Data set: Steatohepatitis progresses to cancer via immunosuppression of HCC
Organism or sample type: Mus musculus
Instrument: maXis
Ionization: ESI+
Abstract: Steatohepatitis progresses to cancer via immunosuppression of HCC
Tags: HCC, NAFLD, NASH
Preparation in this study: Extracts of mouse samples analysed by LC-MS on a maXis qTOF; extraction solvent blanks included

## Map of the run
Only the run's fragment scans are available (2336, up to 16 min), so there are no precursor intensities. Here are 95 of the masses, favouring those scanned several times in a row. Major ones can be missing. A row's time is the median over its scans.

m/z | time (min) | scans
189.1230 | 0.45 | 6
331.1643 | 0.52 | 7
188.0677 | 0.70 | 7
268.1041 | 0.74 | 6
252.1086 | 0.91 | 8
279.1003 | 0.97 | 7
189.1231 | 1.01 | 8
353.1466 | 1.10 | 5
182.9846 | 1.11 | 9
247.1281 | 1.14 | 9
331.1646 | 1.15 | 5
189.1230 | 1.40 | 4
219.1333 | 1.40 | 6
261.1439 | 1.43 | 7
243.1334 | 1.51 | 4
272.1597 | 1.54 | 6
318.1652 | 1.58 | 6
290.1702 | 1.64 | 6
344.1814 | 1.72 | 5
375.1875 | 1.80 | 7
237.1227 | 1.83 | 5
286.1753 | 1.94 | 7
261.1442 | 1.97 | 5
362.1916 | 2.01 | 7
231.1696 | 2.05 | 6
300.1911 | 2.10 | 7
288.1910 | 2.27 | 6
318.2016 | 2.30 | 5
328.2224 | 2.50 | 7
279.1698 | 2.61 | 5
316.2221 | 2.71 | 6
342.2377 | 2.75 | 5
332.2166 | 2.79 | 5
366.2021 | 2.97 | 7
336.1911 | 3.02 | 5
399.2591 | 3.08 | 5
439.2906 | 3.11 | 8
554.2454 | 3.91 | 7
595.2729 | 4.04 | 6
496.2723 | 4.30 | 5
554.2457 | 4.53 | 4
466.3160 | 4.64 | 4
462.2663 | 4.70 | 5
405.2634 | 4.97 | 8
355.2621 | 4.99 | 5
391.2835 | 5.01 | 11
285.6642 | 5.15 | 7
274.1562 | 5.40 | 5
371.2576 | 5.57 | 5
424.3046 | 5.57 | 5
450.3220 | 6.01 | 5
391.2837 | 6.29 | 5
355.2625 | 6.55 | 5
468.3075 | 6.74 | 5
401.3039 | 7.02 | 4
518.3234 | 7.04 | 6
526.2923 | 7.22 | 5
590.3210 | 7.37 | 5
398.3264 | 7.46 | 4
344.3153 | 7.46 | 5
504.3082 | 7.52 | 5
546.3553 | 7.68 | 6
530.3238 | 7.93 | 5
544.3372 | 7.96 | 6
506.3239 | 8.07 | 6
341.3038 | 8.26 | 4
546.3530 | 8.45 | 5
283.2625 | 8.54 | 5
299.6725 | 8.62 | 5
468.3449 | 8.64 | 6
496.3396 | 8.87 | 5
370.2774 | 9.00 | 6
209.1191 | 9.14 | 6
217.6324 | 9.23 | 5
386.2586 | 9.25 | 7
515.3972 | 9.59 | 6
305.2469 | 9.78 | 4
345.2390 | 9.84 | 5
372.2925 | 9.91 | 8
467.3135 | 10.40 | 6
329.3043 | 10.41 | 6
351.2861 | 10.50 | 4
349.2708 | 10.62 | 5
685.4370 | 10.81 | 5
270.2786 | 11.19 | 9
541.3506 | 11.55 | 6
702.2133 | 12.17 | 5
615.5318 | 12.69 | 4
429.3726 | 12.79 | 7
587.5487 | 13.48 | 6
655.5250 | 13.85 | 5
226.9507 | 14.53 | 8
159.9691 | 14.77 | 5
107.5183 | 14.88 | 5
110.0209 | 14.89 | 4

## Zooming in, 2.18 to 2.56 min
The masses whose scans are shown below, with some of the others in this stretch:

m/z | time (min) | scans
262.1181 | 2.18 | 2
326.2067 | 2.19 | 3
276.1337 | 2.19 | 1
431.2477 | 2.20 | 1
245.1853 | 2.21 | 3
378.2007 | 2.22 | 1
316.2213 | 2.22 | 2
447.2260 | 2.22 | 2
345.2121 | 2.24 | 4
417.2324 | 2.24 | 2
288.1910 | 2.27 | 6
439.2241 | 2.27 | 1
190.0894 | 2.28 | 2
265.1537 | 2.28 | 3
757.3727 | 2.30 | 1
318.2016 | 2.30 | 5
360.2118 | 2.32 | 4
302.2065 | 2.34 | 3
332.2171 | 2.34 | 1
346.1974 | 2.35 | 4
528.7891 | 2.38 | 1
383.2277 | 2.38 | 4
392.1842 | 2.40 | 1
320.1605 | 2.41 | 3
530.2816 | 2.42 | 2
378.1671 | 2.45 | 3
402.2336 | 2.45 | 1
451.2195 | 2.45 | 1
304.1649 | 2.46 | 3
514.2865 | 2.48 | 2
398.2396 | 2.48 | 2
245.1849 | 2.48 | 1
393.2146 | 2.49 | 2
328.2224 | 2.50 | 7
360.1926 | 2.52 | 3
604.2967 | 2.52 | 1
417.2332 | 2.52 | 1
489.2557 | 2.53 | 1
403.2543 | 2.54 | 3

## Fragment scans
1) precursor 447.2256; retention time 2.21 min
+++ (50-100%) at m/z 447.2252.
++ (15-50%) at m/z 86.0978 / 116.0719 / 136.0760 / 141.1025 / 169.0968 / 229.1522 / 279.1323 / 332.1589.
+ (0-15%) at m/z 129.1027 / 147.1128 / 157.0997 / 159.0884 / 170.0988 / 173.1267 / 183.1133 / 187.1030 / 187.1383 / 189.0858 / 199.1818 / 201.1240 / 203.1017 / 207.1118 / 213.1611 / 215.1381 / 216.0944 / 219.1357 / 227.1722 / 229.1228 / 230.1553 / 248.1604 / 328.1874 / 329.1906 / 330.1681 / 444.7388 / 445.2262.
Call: Small ions: 147.1128 C6H15N2O2+, 141.1025 C7H13N2O+, 136.0760 C8H10NO+, 129.1027 C6H13N2O+. Commonly read as 136.0760 (tyrosine immonium), though other structures fit.

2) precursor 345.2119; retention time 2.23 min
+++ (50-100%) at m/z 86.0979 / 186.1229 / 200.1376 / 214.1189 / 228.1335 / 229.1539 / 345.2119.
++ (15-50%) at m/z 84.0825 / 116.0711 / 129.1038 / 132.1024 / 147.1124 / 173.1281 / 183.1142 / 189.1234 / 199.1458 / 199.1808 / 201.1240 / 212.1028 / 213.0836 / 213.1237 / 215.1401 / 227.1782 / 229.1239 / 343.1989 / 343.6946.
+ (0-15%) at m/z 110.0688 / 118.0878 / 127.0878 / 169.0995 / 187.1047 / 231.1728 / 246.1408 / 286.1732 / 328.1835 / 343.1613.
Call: Likely formula C15H28N4O5 ([M+H]+, ion C15H29N4O5+).

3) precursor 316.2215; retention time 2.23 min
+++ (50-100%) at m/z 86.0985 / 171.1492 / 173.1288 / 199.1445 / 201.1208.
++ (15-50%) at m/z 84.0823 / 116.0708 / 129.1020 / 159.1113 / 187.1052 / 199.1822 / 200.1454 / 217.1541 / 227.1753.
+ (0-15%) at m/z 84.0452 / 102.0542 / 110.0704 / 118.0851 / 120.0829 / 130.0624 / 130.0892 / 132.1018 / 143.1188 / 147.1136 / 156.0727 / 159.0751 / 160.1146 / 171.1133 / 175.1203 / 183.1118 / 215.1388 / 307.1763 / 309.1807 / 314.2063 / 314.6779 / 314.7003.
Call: Likely formula C15H29N3O4 ([M+H]+, ion C15H30N3O4+). A better scan would help confirm this.
Peaks: 84.0452 C4H6NO+; 102.0542 C4H8NO2+; 110.0704 C5H8N3+; 116.0708 C5H10NO2+; 129.1020 C6H13N2O+; 132.1018 C6H14NO2+; 143.1188 C7H15N2O+; 147.1136 C6H15N2O2+; 171.1133 C8H15N2O2+; 171.1492 C9H19N2O+; 173.1288 C8H17N2O2+; 199.1445 C10H19N2O2+; 215.1388 C10H19N2O3+; 217.1541 C10H21N2O3+ loss of C5H9NO; 227.1753 C12H23N2O2+ loss of C3H7NO2

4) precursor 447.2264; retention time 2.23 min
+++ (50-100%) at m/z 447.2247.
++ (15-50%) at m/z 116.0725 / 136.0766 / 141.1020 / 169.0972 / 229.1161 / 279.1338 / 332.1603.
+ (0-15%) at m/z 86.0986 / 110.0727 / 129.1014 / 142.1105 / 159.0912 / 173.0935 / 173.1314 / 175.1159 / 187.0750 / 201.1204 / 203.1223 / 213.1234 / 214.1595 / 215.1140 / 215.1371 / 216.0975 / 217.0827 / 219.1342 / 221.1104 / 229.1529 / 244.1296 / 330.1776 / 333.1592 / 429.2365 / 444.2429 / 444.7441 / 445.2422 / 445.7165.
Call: Small ions: 159.0912 C10H11N2+.

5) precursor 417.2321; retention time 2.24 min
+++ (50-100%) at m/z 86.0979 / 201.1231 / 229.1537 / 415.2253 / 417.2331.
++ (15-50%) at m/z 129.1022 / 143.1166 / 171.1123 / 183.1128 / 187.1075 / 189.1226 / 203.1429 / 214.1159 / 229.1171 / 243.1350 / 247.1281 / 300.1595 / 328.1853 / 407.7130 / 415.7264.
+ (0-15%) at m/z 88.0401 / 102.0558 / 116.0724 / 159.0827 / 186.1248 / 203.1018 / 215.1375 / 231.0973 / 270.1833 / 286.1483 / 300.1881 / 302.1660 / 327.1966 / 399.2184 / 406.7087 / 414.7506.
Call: Ion formula probably C18H33N4O7+. A better scan would help confirm this.
Peaks: 88.0401 C3H6NO2+; 102.0558 C4H8NO2+; 129.1022 C6H13N2O+; 171.1123 C8H15N2O2+; 183.1128 C9H15N2O2+; 187.1075 C8H15N2O3+; 189.1226 C8H17N2O3+; 201.1231 C9H17N2O3+; 203.1018 C8H15N2O4+; 203.1429 C14H19O+; 229.1537 C11H21N2O3+; 231.0973 C9H15N2O5+; 243.1350 C11H19N2O4+; 247.1281 C10H19N2O5+; 300.1595 C16H20N4O2+•; 328.1853 C15H26N3O5+ loss of C3H7NO2; 417.2331 C18H33N4O7+ (precursor)

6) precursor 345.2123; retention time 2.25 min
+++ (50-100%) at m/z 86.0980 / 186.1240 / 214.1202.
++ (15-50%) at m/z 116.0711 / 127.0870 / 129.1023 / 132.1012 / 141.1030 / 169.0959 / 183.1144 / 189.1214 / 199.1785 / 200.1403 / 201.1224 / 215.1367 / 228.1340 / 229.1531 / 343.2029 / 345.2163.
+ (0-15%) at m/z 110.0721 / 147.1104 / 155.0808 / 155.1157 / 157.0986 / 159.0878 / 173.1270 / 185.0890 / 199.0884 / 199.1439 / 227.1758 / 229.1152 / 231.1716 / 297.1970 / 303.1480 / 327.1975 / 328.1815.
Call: Likely formula C15H28N4O5 ([M+H]+, ion C15H29N4O5+).
Chance of each structure for C15H28N4O5 [M+H]+: Asn-Val-Ile, CCC(C)C(NC(=O)C(NC(=O)C(N)CC(N)=O)C(C)C)C(=O)O (7%); Asn-Val-Leu, CC(C)CC(NC(=O)C(NC(=O)C(N)CC(N)=O)C(C)C)C(=O)O (5%); Asn-Ile-Val, CCC(C)C(NC(=O)C(N)CC(N)=O)C(=O)NC(C(=O)O)C(C)C (3%); other (85%)
Peaks: 110.0721 C5H8N3+; 116.0711 C5H10NO2+; 127.0870 C6H11N2O+; 129.1023 C6H13N2O+; 132.1012 C6H14NO2+; 141.1030 C7H13N2O+; 155.0808 C7H11N2O2+; 159.0878 C5H11N4O2+; 186.1240 C8H16N3O2+; 199.1439 C10H19N2O2+; 200.1403 C9H18N3O2+; 227.1758 C12H23N2O2+; 228.1340 C10H18N3O3+; 231.1716 C11H23N2O3+; 345.2163 C15H29N4O5+ (precursor)

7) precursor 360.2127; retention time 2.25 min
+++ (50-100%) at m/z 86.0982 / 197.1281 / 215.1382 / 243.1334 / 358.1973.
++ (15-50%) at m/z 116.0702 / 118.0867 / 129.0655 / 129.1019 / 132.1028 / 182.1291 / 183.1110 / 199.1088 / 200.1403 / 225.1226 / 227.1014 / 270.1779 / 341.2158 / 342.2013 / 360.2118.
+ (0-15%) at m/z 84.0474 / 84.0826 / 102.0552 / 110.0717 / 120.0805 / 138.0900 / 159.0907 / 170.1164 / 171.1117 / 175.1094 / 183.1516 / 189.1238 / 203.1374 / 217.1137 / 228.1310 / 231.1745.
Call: Likely formula C16H29N3O6 ([M+H]+, ion C16H30N3O6+).
Chance of each structure for C16H29N3O6 [M+H]+: Glu-Leu-Val, CC(C)CC(NC(=O)C(N)CCC(=O)O)C(=O)NC(C(=O)O)C(C)C (7%); Glu-Ile-Val, CCC(C)C(NC(=O)C(N)CCC(=O)O)C(=O)NC(C(=O)O)C(C)C (6%); other (87%)
Peaks: 102.0552 C4H8NO2+; 110.0717 C5H8N3+; 116.0702 C5H10NO2+; 118.0867 C5H12NO2+; 120.0805 C8H10N+; 129.0655 C5H9N2O2+; 129.1019 C6H13N2O+; 132.1028 C6H14NO2+; 182.1291 C9H16N3O+; 189.1238 C8H17N2O3+; 197.1281 C10H17N2O2+; 199.1088 C9H15N2O3+; 200.1403 C9H18N3O2+; 215.1382 C10H19N2O3+; 225.1226 C11H17N2O3+; 243.1334 C11H19N2O4+; 342.2013 C16H28N3O5+ loss of H2O; 360.2118 C16H30N3O6+ (precursor)

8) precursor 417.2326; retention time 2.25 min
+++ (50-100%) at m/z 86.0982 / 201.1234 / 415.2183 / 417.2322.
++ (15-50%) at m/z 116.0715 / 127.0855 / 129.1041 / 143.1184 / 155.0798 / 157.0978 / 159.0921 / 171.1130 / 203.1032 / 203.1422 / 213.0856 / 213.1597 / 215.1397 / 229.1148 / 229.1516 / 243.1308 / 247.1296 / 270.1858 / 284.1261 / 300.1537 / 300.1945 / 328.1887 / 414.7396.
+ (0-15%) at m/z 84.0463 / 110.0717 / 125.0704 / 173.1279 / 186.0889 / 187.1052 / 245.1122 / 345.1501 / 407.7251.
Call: Ion formula probably C18H33N4O7+. A better scan would help confirm this.
Peaks: 110.0717 C5H8N3+; 116.0715 C5H10NO2+; 125.0704 C6H9N2O+; 143.1184 C7H15N2O+; 157.0978 C7H13N2O2+; 159.0921 C10H11N2+; 171.1130 C8H15N2O2+; 173.1279 C8H17N2O2+; 201.1234 C9H17N2O3+; 203.1032 C8H15N2O4+; 213.1597 C11H21N2O2+; 215.1397 C10H19N2O3+; 229.1148 C5H17N4O6+; 243.1308 C6H19N4O6+; 245.1122 C10H17N2O5+; 247.1296 C10H19N2O5+; 417.2322 C18H33N4O7+ (precursor)

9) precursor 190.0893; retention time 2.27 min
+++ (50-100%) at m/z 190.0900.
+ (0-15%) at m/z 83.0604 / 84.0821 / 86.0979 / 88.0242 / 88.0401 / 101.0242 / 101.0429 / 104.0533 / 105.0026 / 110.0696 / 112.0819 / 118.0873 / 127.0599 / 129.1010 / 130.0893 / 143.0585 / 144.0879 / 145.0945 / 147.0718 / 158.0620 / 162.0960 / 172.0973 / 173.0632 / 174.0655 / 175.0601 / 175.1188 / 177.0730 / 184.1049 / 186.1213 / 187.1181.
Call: Likely formula C8H15NO2S ([M+H]+, ion C8H16NO2S+).

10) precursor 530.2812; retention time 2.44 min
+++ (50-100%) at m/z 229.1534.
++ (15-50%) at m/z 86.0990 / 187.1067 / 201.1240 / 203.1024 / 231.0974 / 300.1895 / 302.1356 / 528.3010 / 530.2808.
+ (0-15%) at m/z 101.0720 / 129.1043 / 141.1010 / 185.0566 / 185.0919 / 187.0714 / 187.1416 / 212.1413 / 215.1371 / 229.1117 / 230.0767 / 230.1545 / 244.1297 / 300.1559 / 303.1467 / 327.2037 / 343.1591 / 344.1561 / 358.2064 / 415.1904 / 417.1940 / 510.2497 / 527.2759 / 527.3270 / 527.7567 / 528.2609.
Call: Likely formula C23H39N5O9 ([M+H]+, ion C23H40N5O9+). A better scan would help confirm this.
Peaks: 101.0720 C4H9N2O+; 185.0566 C7H9N2O4+; 185.0919 C8H13N2O3+; 187.0714 C7H11N2O4+; 201.1240 C9H17N2O3+; 203.1024 C8H15N2O4+; 230.0767 C8H12N3O5+; 231.0974 C9H15N2O5+; 244.1297 C10H18N3O4+; 300.1559 C13H22N3O5+; 302.1356 C12H20N3O6+; 327.2037 C15H27N4O4+; 344.1561 C13H22N5O6+; 358.2064 C14H32NO9+; 530.2808 C23H40N5O9+ (precursor)

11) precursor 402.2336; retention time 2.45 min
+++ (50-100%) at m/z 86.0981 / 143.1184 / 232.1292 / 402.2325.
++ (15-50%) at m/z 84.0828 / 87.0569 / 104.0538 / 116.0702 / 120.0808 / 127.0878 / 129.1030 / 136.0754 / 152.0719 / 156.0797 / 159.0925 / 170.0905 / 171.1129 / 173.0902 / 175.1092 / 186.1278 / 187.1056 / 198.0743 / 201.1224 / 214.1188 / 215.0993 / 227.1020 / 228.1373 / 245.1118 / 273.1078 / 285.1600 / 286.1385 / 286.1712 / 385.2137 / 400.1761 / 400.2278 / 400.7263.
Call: Ion formula probably C17H32N5O6+.
Chance of each structure for C17H31N5O6 [M+H]+: CCC(C)C(NC(=O)CN)C(=O)NC(CC(N)=O)C(=O)NC(C(=O)O)C(C)C (in silico) (4%); CC(C)CC(NC(=O)CN)C(=O)NCC(=O)NCC(=O)NC(C(=O)O)C(C)C (4%); CC(C)CC(NC(=O)CN)C(=O)NC(CC(N)=O)C(=O)NC(C(=O)O)C(C)C (in silico) (3%); other (89%)
Peaks: 116.0702 C5H10NO2+; 120.0808 C8H10N+; 129.1030 C6H13N2O+; 136.0754 C8H10NO+; 143.1184 C7H15N2O+; 159.0925 C10H11N2+; 171.1129 C8H15N2O2+; 186.1278 C13H16N+; 198.0743 C7H10N4O3+•; 214.1188 C9H16N3O3+; 215.0993 C4H15N4O6+; 227.1020 C10H15N2O4+; 228.1373 C15H18NO+; 232.1292 C9H18N3O4+; 245.1118 C8H15N5O4+•; 273.1078 C11H17N2O6+; 286.1385 C12H20N3O5+; 286.1712 C8H24N5O6+; 402.2325 C17H32N5O6+ (precursor)

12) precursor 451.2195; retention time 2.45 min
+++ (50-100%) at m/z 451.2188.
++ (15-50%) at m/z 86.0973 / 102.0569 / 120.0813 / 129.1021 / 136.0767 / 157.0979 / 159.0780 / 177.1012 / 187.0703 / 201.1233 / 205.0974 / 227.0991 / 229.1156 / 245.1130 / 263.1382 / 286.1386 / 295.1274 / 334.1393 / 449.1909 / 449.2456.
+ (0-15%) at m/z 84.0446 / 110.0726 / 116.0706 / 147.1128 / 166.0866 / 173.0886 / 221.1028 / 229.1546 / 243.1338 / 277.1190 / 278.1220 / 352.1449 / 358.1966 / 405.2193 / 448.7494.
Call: Small ions: 147.1128 C6H15N2O2+, 120.0813 C8H10N+, 116.0706 C5H10NO2+, 86.0973 C5H12N+, 84.0446 C4H6NO+. Commonly read as 120.0813 (phenylalanine immonium), 86.0973 (leucine or isoleucine immonium), 84.0446 (glutamate or glutamine fragment), though other structures fit.

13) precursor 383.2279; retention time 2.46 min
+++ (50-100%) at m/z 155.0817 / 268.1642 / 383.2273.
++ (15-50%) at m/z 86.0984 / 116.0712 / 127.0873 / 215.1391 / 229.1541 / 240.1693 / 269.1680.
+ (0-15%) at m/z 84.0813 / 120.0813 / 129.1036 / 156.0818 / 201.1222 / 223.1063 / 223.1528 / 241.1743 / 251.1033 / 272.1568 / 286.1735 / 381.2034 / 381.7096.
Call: Ion formula probably C18H31N4O5+. A better scan would help confirm this.

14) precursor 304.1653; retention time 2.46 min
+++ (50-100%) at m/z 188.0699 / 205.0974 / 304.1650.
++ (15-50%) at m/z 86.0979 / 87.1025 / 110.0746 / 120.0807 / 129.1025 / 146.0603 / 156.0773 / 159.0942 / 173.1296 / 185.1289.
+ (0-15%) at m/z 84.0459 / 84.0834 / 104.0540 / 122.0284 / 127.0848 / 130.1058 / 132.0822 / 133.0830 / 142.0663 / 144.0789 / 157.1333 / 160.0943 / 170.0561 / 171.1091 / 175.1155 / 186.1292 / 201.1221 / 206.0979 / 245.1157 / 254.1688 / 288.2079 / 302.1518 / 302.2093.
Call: Composition C16H22N3O3+; not identified further. A better scan would help confirm this.

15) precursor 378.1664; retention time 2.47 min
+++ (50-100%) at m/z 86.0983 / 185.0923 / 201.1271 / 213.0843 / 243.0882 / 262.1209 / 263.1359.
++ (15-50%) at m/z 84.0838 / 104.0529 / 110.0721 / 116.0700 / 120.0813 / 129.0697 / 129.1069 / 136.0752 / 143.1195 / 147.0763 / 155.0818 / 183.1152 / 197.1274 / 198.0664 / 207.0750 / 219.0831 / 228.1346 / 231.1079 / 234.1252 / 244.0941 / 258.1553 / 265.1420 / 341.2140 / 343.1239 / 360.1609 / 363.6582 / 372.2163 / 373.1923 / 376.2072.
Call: Small ions: 155.0818 C7H11N2O2+, 147.0763 C5H11N2O3+, 129.0697 C10H9+, 120.0813 C8H10N+, 116.0700 C5H10NO2+. Commonly read as 120.0813 (phenylalanine immonium), though other structures fit.

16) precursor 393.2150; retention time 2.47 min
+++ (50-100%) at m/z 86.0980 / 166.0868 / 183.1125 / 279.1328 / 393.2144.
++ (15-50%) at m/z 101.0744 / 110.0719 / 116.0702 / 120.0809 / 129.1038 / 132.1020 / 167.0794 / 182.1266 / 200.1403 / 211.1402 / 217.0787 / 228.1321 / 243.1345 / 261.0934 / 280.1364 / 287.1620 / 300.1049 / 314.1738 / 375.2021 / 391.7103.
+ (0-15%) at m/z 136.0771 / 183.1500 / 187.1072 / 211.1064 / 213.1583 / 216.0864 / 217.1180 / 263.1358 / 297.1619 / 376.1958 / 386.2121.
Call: Ion formula probably C19H29N4O5+.
Chance of each structure for C19H28N4O5 [M+H]+: Gln-Val-Phe, CC(C)C(NC(=O)C(N)CCC(N)=O)C(=O)NC(Cc1ccccc1)C(=O)O (4%); Leu-Asn-Phe, CC(C)CC(N)C(=O)NC(CC(N)=O)C(=O)NC(Cc1ccccc1)C(=O)O (4%); Ile-Asn-Phe, CCC(C)C(N)C(=O)NC(CC(N)=O)C(=O)NC(Cc1ccccc1)C(=O)O (3%); Asn-Ile-Phe, CCC(C)C(NC(=O)C(N)CC(N)=O)C(=O)NC(Cc1ccccc1)C(=O)O (3%); other (86%)
Peaks: 110.0719 C5H8N3+; 116.0702 C5H10NO2+; 120.0809 C8H10N+; 132.1020 C6H14NO2+; 166.0868 C9H12NO2+; 183.1125 C9H15N2O2+; 183.1500 C10H19N2O+; 187.1072 C8H15N2O3+; 200.1403 C9H18N3O2+; 211.1402 C6H19N4O4+; 216.0864 C9H14NO5+; 217.1180 C9H17N2O4+; 243.1345 C11H19N2O4+; 263.1358 C9H19N4O5+; 279.1328 C14H19N2O4+; 287.1620 C16H21N3O2+•; 375.2021 C19H27N4O4+ loss of H2O; 393.2144 C19H29N4O5+ (precursor)

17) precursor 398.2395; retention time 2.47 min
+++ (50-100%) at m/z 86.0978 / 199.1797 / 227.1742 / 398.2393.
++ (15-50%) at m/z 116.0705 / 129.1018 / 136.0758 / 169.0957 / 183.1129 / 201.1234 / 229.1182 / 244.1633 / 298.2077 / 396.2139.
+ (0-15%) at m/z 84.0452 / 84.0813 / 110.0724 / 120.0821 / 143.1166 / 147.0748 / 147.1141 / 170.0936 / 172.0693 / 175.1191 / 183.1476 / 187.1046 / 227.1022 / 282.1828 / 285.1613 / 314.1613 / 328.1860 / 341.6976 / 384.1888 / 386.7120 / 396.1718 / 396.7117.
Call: Small ions: 136.0758 C8H10NO+, 116.0705 C5H10NO2+, 84.0813 C5H10N+, 84.0452 C4H6NO+. Commonly read as 136.0758 (tyrosine immonium), though other structures fit.

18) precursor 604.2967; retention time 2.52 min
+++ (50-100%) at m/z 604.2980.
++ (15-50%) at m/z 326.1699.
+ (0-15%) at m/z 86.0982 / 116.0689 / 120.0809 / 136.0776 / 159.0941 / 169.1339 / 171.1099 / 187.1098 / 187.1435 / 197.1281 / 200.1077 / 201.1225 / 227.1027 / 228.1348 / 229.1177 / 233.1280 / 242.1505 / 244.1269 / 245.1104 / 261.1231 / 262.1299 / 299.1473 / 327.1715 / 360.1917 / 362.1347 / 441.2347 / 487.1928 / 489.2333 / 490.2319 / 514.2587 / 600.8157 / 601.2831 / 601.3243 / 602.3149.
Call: Ion formula probably C29H42N5O9+.
Chance of each structure for C29H41N5O9 [M+H]+: beta-casochemotide-1, CC(C)C(NC(=O)C1CCCN1C(=O)C(N)Cc1ccc(O)cc1)C(=O)NC(CCC(=O)O)C(=O)N1CCCC1C(=O)O (39%); CC(C)C(NC(=O)C1CCCN1)C(=O)NC(Cc1ccc(O)cc1)C(=O)NC(CCC(=O)O)C(=O)N1CCCC1C(=O)O (in silico) (3%); other (58%)
Peaks: 120.0809 C8H10N+; 169.1339 C9H17N2O+; 187.1098 C11H13N3+•; 187.1435 C9H19N2O2+; 197.1281 C10H17N2O2+; 200.1077 C13H14NO+; 227.1027 C10H15N2O4+; 228.1348 C10H18N3O3+; 229.1177 C10H17N2O4+; 233.1280 C13H17N2O2+; 242.1505 C11H20N3O3+; 245.1104 C5H17N4O7+; 261.1231 C14H17N2O3+; 299.1473 C13H21N3O5+•; 326.1699 C15H24N3O5+; 360.1917 C19H26N3O4+; 362.1347 C17H20N3O6+; 441.2347 C20H33N4O7+; 487.1928 C24H29N3O8+•; 489.2333 C24H33N4O7+; 604.2980 C29H42N5O9+ (precursor)

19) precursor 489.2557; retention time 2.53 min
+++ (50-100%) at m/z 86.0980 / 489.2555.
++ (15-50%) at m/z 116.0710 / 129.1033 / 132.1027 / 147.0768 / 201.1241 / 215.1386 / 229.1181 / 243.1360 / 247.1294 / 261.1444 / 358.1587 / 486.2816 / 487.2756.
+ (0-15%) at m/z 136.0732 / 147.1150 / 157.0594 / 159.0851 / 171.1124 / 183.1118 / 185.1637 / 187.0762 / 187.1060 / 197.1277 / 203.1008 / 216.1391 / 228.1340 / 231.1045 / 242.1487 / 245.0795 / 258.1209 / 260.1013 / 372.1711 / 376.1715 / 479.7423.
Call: Small ions: 147.0768 C5H11N2O3+, 132.1027 C6H14NO2+, 116.0710 C5H10NO2+.

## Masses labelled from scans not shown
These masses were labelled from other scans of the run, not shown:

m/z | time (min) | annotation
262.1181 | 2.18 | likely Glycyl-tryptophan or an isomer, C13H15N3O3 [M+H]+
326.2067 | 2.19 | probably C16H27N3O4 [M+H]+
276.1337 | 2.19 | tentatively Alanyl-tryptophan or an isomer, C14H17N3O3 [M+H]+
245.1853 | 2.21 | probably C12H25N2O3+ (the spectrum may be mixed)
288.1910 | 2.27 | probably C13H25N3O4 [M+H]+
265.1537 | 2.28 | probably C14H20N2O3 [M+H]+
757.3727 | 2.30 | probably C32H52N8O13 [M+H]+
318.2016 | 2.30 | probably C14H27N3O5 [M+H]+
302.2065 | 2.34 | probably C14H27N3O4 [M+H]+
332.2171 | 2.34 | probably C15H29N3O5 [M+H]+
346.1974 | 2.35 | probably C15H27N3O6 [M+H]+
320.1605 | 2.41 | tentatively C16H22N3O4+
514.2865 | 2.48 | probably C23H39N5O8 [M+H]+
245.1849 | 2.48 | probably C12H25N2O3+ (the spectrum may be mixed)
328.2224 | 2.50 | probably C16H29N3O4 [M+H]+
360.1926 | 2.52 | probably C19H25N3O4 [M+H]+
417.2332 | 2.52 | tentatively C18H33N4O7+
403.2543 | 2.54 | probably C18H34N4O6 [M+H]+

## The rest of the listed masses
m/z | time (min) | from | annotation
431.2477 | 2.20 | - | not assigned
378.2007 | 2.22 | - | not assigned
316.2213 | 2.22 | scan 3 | probably C15H29N3O4 [M+H]+
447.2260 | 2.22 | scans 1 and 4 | not assigned
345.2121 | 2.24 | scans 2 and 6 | probably C15H28N4O5 [M+H]+
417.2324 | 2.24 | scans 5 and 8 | tentatively C18H33N4O7+
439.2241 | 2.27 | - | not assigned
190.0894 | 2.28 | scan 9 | probably C8H15NO2S [M+H]+
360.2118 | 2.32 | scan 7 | probably C16H29N3O6 [M+H]+
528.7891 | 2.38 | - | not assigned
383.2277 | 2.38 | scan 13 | tentatively C18H31N4O5+
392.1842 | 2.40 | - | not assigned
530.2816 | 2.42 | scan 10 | probably C23H39N5O9 [M+H]+
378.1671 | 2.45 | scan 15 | not assigned
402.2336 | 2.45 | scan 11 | tentatively C17H32N5O6+
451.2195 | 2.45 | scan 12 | not assigned
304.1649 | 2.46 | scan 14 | probably C16H22N3O3+
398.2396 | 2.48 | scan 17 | not assigned
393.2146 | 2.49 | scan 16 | tentatively C19H29N4O5+
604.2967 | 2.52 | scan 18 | tentatively C29H42N5O9+
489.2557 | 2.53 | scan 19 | not assigned